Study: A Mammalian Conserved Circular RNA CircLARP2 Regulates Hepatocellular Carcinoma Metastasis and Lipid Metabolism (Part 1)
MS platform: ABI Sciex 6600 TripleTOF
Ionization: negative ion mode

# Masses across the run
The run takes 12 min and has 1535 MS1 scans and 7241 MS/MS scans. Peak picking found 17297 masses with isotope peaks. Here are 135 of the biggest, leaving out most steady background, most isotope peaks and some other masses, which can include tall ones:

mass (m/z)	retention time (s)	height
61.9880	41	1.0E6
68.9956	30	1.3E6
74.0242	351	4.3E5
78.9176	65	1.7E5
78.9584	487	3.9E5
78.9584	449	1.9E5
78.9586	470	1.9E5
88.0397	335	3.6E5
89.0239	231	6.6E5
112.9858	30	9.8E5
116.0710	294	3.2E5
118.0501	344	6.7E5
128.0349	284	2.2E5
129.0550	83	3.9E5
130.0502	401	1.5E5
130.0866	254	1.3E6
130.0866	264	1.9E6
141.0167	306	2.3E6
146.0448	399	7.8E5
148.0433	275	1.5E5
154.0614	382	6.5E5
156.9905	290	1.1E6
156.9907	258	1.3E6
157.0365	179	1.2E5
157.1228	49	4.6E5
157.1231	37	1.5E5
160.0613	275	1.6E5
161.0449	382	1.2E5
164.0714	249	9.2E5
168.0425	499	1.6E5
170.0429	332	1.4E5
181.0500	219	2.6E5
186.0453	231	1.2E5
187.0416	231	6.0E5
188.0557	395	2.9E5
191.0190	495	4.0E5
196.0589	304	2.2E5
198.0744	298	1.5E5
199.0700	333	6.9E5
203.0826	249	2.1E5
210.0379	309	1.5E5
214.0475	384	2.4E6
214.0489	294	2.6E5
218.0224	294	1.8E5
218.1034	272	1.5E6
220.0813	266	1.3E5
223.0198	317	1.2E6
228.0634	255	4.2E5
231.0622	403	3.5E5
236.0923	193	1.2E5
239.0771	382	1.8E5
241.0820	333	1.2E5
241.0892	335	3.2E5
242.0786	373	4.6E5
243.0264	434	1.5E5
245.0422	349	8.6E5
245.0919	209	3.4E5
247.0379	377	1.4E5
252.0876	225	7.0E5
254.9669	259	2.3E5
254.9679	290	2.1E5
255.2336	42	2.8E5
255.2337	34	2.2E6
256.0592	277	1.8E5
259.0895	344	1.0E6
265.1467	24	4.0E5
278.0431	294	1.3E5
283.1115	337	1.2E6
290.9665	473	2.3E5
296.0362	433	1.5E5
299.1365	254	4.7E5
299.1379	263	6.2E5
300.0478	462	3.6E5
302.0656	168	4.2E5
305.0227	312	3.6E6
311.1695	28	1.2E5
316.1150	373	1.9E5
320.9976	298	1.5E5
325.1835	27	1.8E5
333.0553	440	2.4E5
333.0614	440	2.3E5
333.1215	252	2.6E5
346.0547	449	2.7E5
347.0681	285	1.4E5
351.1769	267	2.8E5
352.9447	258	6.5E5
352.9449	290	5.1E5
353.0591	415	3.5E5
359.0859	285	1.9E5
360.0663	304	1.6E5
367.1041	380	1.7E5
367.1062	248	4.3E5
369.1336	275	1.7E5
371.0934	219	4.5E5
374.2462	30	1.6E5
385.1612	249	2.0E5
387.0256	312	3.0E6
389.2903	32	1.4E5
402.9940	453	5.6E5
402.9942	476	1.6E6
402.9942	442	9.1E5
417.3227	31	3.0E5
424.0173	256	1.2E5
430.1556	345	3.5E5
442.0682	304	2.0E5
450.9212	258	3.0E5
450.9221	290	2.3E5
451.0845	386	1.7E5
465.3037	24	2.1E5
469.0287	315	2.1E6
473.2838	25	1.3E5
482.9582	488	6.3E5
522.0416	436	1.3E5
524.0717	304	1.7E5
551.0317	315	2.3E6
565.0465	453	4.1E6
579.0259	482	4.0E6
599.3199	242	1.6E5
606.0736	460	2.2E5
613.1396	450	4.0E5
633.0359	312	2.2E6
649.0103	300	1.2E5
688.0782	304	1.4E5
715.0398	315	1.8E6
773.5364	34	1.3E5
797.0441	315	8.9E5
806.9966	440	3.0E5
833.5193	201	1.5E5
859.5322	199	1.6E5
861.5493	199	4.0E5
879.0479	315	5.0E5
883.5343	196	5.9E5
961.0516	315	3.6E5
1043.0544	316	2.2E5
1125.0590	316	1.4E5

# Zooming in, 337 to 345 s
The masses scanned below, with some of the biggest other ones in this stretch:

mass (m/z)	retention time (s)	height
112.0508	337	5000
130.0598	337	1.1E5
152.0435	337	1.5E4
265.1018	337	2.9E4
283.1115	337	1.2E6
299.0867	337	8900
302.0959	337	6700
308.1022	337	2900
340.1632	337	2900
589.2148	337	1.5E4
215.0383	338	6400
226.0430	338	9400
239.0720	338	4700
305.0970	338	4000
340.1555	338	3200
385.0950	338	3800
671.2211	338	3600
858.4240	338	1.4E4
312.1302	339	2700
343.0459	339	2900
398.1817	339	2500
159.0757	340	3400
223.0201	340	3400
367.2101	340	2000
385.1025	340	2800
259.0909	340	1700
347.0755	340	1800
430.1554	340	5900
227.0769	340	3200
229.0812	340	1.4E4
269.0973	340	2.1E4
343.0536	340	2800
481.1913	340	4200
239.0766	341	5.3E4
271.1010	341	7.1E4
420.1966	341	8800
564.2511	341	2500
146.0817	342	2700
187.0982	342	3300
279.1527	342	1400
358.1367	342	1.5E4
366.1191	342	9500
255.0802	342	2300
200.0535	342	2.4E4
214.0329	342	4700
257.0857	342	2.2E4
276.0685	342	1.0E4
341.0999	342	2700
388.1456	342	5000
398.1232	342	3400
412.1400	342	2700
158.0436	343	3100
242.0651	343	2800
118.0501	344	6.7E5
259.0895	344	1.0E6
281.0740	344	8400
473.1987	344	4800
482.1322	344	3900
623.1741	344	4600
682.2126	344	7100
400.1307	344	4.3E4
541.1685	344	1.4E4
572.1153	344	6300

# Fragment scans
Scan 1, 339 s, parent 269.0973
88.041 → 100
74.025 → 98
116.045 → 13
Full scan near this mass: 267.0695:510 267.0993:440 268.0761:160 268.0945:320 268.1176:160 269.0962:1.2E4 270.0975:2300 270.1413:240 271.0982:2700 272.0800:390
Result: By mass alone: 88.041 C3H6NO2-, 74.025 C2H4NO2-. Possible markers: 74.025 (glycinate).

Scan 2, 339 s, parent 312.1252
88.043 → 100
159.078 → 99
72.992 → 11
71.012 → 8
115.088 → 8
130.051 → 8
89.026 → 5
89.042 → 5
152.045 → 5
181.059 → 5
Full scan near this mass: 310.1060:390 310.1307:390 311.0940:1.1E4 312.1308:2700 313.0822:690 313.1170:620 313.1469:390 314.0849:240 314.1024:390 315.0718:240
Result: By mass alone: 130.051 C5H8NO3-, 115.088 C5H11N2O-, 72.992 C2HO3-.

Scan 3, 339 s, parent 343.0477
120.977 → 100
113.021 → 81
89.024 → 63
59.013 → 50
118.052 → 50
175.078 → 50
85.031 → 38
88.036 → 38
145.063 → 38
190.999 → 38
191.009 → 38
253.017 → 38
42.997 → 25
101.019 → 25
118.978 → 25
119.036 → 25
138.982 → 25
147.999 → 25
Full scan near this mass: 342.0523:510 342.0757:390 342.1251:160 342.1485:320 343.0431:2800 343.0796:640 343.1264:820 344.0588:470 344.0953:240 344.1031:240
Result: By mass alone: 89.024 C3H5O3-, 59.013 C2H3O2-. Possible markers: 89.024 (lactate).

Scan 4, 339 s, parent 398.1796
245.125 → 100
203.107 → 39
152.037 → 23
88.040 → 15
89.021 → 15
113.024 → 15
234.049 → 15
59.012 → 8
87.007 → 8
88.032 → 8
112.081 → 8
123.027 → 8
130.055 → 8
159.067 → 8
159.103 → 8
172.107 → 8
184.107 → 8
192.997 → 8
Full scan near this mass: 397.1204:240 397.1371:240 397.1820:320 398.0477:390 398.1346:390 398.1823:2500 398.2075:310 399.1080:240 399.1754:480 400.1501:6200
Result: By mass alone: 113.024 C5H5O3-, 88.040 C3H6NO2-. Possible markers: 113.024 (hexuronic acid or hexose fragment).

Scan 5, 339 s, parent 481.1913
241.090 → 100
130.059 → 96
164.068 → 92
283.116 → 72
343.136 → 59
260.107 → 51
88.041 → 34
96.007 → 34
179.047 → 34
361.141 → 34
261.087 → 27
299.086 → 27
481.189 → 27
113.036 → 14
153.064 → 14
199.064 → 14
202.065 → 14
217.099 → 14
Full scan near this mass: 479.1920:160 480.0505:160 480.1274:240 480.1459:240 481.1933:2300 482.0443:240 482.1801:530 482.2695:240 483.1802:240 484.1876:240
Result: By mass alone: 88.041 C3H6NO2-.

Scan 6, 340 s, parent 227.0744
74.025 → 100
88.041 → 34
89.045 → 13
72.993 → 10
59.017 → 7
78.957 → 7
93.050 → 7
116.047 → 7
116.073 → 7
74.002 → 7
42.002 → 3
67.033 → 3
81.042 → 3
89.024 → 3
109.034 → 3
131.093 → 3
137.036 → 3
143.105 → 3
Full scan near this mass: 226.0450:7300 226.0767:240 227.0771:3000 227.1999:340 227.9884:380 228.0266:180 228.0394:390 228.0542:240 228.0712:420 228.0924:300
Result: By mass alone: 74.025 C2H4NO2-, 72.993 C2HO3-. Possible markers: 74.025 (glycinate).

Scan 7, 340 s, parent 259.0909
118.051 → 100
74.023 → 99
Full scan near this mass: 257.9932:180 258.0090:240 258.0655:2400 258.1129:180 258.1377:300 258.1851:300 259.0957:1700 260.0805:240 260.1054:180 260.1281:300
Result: By mass alone: 118.051 C4H8NO3-, 74.023 C2H4NO2-. Possible markers: 74.023 (glycinate).

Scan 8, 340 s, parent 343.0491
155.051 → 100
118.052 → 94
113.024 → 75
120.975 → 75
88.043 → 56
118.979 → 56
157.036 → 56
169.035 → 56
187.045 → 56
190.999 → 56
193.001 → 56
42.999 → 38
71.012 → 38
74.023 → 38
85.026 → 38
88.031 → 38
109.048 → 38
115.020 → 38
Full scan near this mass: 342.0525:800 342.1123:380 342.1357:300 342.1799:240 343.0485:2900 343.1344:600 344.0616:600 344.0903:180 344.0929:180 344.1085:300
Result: By mass alone: 113.024 C5H5O3-, 74.023 C2H4NO2-. Possible markers: 113.024 (hexuronic acid or hexose fragment), 74.023 (glycinate).

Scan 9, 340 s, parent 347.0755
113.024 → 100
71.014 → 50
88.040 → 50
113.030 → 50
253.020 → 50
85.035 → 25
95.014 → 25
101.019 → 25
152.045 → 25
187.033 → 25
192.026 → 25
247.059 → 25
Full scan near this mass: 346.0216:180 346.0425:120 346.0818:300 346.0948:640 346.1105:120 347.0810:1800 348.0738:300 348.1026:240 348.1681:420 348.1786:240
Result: By mass alone: 113.024 C5H5O3-, 95.014 C5H3O2-, 88.040 C3H6NO2-, 71.014 C3H3O2-. Possible markers: 113.024 (hexuronic acid or hexose fragment).

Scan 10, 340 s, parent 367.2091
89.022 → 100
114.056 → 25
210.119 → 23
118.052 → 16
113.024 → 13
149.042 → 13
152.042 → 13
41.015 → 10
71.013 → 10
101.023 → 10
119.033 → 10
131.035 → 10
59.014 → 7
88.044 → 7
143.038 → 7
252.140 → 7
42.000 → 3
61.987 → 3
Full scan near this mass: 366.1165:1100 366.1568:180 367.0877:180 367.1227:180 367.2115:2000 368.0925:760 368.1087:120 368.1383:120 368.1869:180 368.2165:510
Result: Likely formula C16H28N6O4 ([M-H]-, ion C16H27N6O4-). A better scan would help confirm this.
Annotated peaks: 210.119: C5H16N5O4- | 114.056: C5H8NO2- | 113.024: C5H5O3- | 101.023: C4H5O3- | 71.013: C3H3O2- | 59.014: C2H3O2-
Possible structures for C16H28N6O4 [M-H]- (probability): H-arg-pro-pro-oh sulfate salt, NC(N)=NCCCC(N)C(=O)N1CCCC1C(=O)N1CCCC1C(=O)O: 0.36 | Pro-Arg-Pro, N=C(N)NCCCC(NC(=O)C1CCCN1)C(=O)N1CCCC1C(=O)O: 0.07 | not listed: 0.57

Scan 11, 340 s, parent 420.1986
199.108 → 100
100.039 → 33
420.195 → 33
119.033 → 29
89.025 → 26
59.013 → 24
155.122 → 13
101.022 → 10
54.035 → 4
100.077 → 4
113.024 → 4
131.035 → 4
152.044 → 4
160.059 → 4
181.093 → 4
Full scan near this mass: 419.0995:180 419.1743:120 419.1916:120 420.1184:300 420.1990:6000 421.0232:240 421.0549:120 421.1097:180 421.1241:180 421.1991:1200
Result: Tentative composition C17H30N3O9-.
Annotated peaks: 420.195: C17H30N3O9- (precursor) | 199.108: C9H15N2O3- | 131.035: C5H7O4- | 113.024: C5H5O3- | 100.077: C5H10NO- | 89.025: C3H5O3- | 59.013: C2H3O2- | 54.035: C3H4N-
Possible structures for C17H31N3O9 [M-H]- (probability): CC(=O)NC1C(OC(C)C(NC(=O)C(N)C(C)C)C(=O)O)OC(CO)C(O)C1O (in silico): 0.06 | CC(=O)NC1C(OC(C)C(N)C(=O)NC(C(=O)O)C(C)C)OC(CO)C(O)C1O (in silico): 0.04 | not listed: 0.90

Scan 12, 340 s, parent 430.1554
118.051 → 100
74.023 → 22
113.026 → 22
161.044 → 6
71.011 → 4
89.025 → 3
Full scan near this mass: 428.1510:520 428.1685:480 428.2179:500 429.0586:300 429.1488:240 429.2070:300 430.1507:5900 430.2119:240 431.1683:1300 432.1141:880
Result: Tentative composition C15H28NO13-.
Annotated peaks: 161.044: C6H9O5- | 118.051: C4H8NO3- | 74.023: C2H4NO2-

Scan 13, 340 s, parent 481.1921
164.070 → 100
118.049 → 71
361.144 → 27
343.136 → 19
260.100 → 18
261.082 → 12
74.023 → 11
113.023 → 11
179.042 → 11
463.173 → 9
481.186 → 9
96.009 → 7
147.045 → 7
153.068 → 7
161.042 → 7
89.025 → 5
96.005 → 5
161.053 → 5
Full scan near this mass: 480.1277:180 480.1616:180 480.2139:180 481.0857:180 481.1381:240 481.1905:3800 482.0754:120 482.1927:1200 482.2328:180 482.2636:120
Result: By mass alone: 96.009 C4H2NO2-, 74.023 C2H4NO2-.

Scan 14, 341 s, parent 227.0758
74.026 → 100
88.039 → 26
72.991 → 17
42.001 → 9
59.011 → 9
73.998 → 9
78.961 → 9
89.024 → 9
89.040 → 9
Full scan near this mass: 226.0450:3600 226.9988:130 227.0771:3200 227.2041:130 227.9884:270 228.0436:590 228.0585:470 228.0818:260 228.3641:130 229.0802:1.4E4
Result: Ion formula C7H15O8-; adduct and structure open. This ion alone may not settle the call. Some main peaks are unassigned, so the spectrum may be mixed.

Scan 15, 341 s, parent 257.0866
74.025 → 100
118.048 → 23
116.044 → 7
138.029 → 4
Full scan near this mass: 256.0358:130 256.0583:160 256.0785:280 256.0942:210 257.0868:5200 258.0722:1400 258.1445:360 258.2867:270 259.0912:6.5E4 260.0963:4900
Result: Tentative composition C8H17O9-. This ion alone may not settle the call. Some main peaks are unassigned, so the spectrum may be mixed.

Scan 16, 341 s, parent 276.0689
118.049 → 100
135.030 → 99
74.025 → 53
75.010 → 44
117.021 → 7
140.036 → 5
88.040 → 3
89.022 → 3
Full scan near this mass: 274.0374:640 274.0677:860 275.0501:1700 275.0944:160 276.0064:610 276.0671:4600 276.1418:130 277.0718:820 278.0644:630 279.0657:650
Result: Tentative composition C8H13F3NO6-. This ion alone may not settle the call.
Annotated peaks: 135.030: C4H7O5- | 75.010: C2H3O3- | 74.025: C2H4NO2-

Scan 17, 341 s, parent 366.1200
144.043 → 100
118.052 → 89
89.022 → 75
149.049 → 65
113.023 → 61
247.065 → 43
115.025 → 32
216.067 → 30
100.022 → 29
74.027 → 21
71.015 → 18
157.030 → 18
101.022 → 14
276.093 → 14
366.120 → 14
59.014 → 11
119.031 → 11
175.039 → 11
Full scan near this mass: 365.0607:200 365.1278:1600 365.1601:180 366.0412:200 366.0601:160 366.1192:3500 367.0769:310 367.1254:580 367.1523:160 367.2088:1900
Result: By mass alone: 59.014 C2H3O2-.

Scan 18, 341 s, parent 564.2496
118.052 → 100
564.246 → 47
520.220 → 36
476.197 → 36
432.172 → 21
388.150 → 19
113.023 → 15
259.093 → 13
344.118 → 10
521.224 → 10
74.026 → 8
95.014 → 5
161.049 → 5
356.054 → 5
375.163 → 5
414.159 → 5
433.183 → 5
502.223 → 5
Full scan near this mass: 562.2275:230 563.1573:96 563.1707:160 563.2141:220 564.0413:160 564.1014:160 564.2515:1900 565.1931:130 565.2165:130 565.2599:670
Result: By mass alone: 95.014 C5H3O2-, 74.026 C2H4NO2-.

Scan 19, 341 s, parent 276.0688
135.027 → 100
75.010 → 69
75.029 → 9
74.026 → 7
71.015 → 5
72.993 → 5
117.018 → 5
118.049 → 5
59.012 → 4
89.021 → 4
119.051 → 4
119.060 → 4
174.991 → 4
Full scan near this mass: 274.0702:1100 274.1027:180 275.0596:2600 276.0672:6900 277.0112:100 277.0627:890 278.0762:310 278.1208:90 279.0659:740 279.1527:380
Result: By mass alone: 75.010 C2H3O3-, 74.026 C2H4NO2-, 72.993 C2HO3-.

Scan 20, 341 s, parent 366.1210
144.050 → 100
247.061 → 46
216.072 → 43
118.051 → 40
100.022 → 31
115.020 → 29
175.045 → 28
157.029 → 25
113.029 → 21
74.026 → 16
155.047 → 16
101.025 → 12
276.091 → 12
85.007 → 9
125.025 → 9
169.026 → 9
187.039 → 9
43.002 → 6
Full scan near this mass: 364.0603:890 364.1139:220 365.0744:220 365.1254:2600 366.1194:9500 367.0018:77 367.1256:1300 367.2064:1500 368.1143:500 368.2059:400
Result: By mass alone: 125.025 C6H5O3-, 118.051 C4H8NO3-, 74.026 C2H4NO2-. Possible markers: 74.026 (glycinate).

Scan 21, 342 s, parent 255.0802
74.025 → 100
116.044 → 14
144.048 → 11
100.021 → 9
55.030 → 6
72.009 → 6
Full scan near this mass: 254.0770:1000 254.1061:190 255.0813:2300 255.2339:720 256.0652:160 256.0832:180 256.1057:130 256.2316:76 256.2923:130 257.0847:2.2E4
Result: By mass alone: 74.025 C2H4NO2-, 72.009 C2H2NO2-, 55.030 C2H3N2-. Possible markers: 74.025 (glycinate). Tentative formulas, best first: C11H15N2O3S-, score 0.48.

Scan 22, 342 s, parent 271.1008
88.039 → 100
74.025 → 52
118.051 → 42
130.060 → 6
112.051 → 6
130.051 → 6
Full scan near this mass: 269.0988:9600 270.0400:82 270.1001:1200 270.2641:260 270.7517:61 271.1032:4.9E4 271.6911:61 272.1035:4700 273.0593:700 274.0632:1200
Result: By mass alone: 130.051 C5H8NO3-, 118.051 C4H8NO3-, 74.025 C2H4NO2-. Possible markers: 74.025 (glycinate).

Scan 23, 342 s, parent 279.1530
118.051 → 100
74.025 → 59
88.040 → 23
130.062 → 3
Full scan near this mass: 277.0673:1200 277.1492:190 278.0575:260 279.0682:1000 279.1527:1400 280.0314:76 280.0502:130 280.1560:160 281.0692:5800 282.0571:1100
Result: By mass alone: 74.025 C2H4NO2-. Possible markers: 74.025 (glycinate).

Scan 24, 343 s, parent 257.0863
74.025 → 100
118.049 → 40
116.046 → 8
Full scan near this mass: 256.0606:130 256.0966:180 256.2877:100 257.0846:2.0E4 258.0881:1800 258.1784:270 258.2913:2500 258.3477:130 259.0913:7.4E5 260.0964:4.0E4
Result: Tentative composition C8H17O9-. This ion alone may not settle the call. Some main peaks are unassigned, so the spectrum may be mixed.

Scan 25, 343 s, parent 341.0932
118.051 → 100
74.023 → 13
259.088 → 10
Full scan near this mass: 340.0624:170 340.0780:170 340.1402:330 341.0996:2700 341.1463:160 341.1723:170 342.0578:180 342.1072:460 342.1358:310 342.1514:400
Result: By mass alone: 118.051 C4H8NO3-, 74.023 C2H4NO2-. Tentative formulas, best first: C13H17N4O5S-, score 0.19.

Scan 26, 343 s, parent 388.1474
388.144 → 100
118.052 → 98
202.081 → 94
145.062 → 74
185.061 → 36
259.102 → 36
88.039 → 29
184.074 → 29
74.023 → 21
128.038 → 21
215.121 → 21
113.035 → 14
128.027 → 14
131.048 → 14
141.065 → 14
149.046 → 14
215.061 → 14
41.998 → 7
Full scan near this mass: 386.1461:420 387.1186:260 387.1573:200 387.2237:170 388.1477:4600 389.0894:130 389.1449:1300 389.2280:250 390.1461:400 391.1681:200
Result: By mass alone: 113.035 C4H5N2O2-, 74.023 C2H4NO2-. Possible markers: 74.023 (glycinate).

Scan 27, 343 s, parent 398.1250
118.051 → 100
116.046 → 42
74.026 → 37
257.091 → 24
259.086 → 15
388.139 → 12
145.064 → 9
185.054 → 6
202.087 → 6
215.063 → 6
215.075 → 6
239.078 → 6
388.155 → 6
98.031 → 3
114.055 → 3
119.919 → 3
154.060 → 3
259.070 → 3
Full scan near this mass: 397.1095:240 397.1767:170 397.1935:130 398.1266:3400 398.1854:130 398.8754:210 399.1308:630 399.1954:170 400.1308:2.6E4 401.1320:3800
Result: Likely magnesium adduct ion: MgC12H23N4O8Na-.

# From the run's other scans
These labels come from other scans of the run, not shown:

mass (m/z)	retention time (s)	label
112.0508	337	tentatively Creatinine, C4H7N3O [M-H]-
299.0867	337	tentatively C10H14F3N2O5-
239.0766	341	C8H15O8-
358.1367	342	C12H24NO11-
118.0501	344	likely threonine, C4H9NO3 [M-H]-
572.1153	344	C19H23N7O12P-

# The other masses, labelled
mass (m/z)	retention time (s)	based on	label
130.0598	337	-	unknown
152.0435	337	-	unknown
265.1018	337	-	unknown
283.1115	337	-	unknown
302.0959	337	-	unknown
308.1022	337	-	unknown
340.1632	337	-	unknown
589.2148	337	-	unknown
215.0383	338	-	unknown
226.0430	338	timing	probably [M+CF3COO]- of the molecule that gives 112.0508 (tentatively Creatinine)
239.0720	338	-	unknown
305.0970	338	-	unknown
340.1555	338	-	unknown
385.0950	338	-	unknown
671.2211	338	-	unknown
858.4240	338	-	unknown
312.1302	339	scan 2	unknown
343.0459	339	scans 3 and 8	unknown
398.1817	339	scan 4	unknown
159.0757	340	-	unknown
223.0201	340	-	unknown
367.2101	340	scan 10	probably C16H28N6O4 [M-H]-
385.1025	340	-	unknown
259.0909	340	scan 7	unknown
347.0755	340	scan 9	unknown
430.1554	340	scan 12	tentatively C15H28NO13-
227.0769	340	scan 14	probably C7H15O8- (the spectrum may be mixed)
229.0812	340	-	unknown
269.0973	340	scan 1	unknown
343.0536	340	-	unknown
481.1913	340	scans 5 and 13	unknown
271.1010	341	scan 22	unknown
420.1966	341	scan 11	tentatively C17H30N3O9-
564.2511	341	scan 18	unknown
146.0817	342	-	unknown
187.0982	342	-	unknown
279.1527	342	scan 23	unknown
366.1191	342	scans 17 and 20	unknown
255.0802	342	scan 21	unknown
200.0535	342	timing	probably [M-H+CH3COONa]- of the molecule that gives 118.0501 (likely threonine)
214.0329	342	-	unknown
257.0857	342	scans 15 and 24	tentatively C8H17O9- (the spectrum may be mixed)
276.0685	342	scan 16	tentatively C8H13F3NO6-
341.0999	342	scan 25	unknown
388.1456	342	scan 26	unknown
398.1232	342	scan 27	probably a magnesium adduct ion
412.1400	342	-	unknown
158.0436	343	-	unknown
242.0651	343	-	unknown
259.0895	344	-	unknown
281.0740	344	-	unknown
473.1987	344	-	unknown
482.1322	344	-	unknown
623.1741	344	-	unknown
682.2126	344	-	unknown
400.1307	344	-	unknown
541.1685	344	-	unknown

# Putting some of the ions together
- At 337 s, 2 masses probably come from one molecule, tentatively Creatinine (C4H7N3O): 112.0508 [M-H]- and 226.0430 [M+CF3COO]-.
- At 344 s, 2 masses probably come from one molecule, likely threonine (C4H9NO3): 118.0501 [M-H]- and 200.0535 [M-H+CH3COONa]-.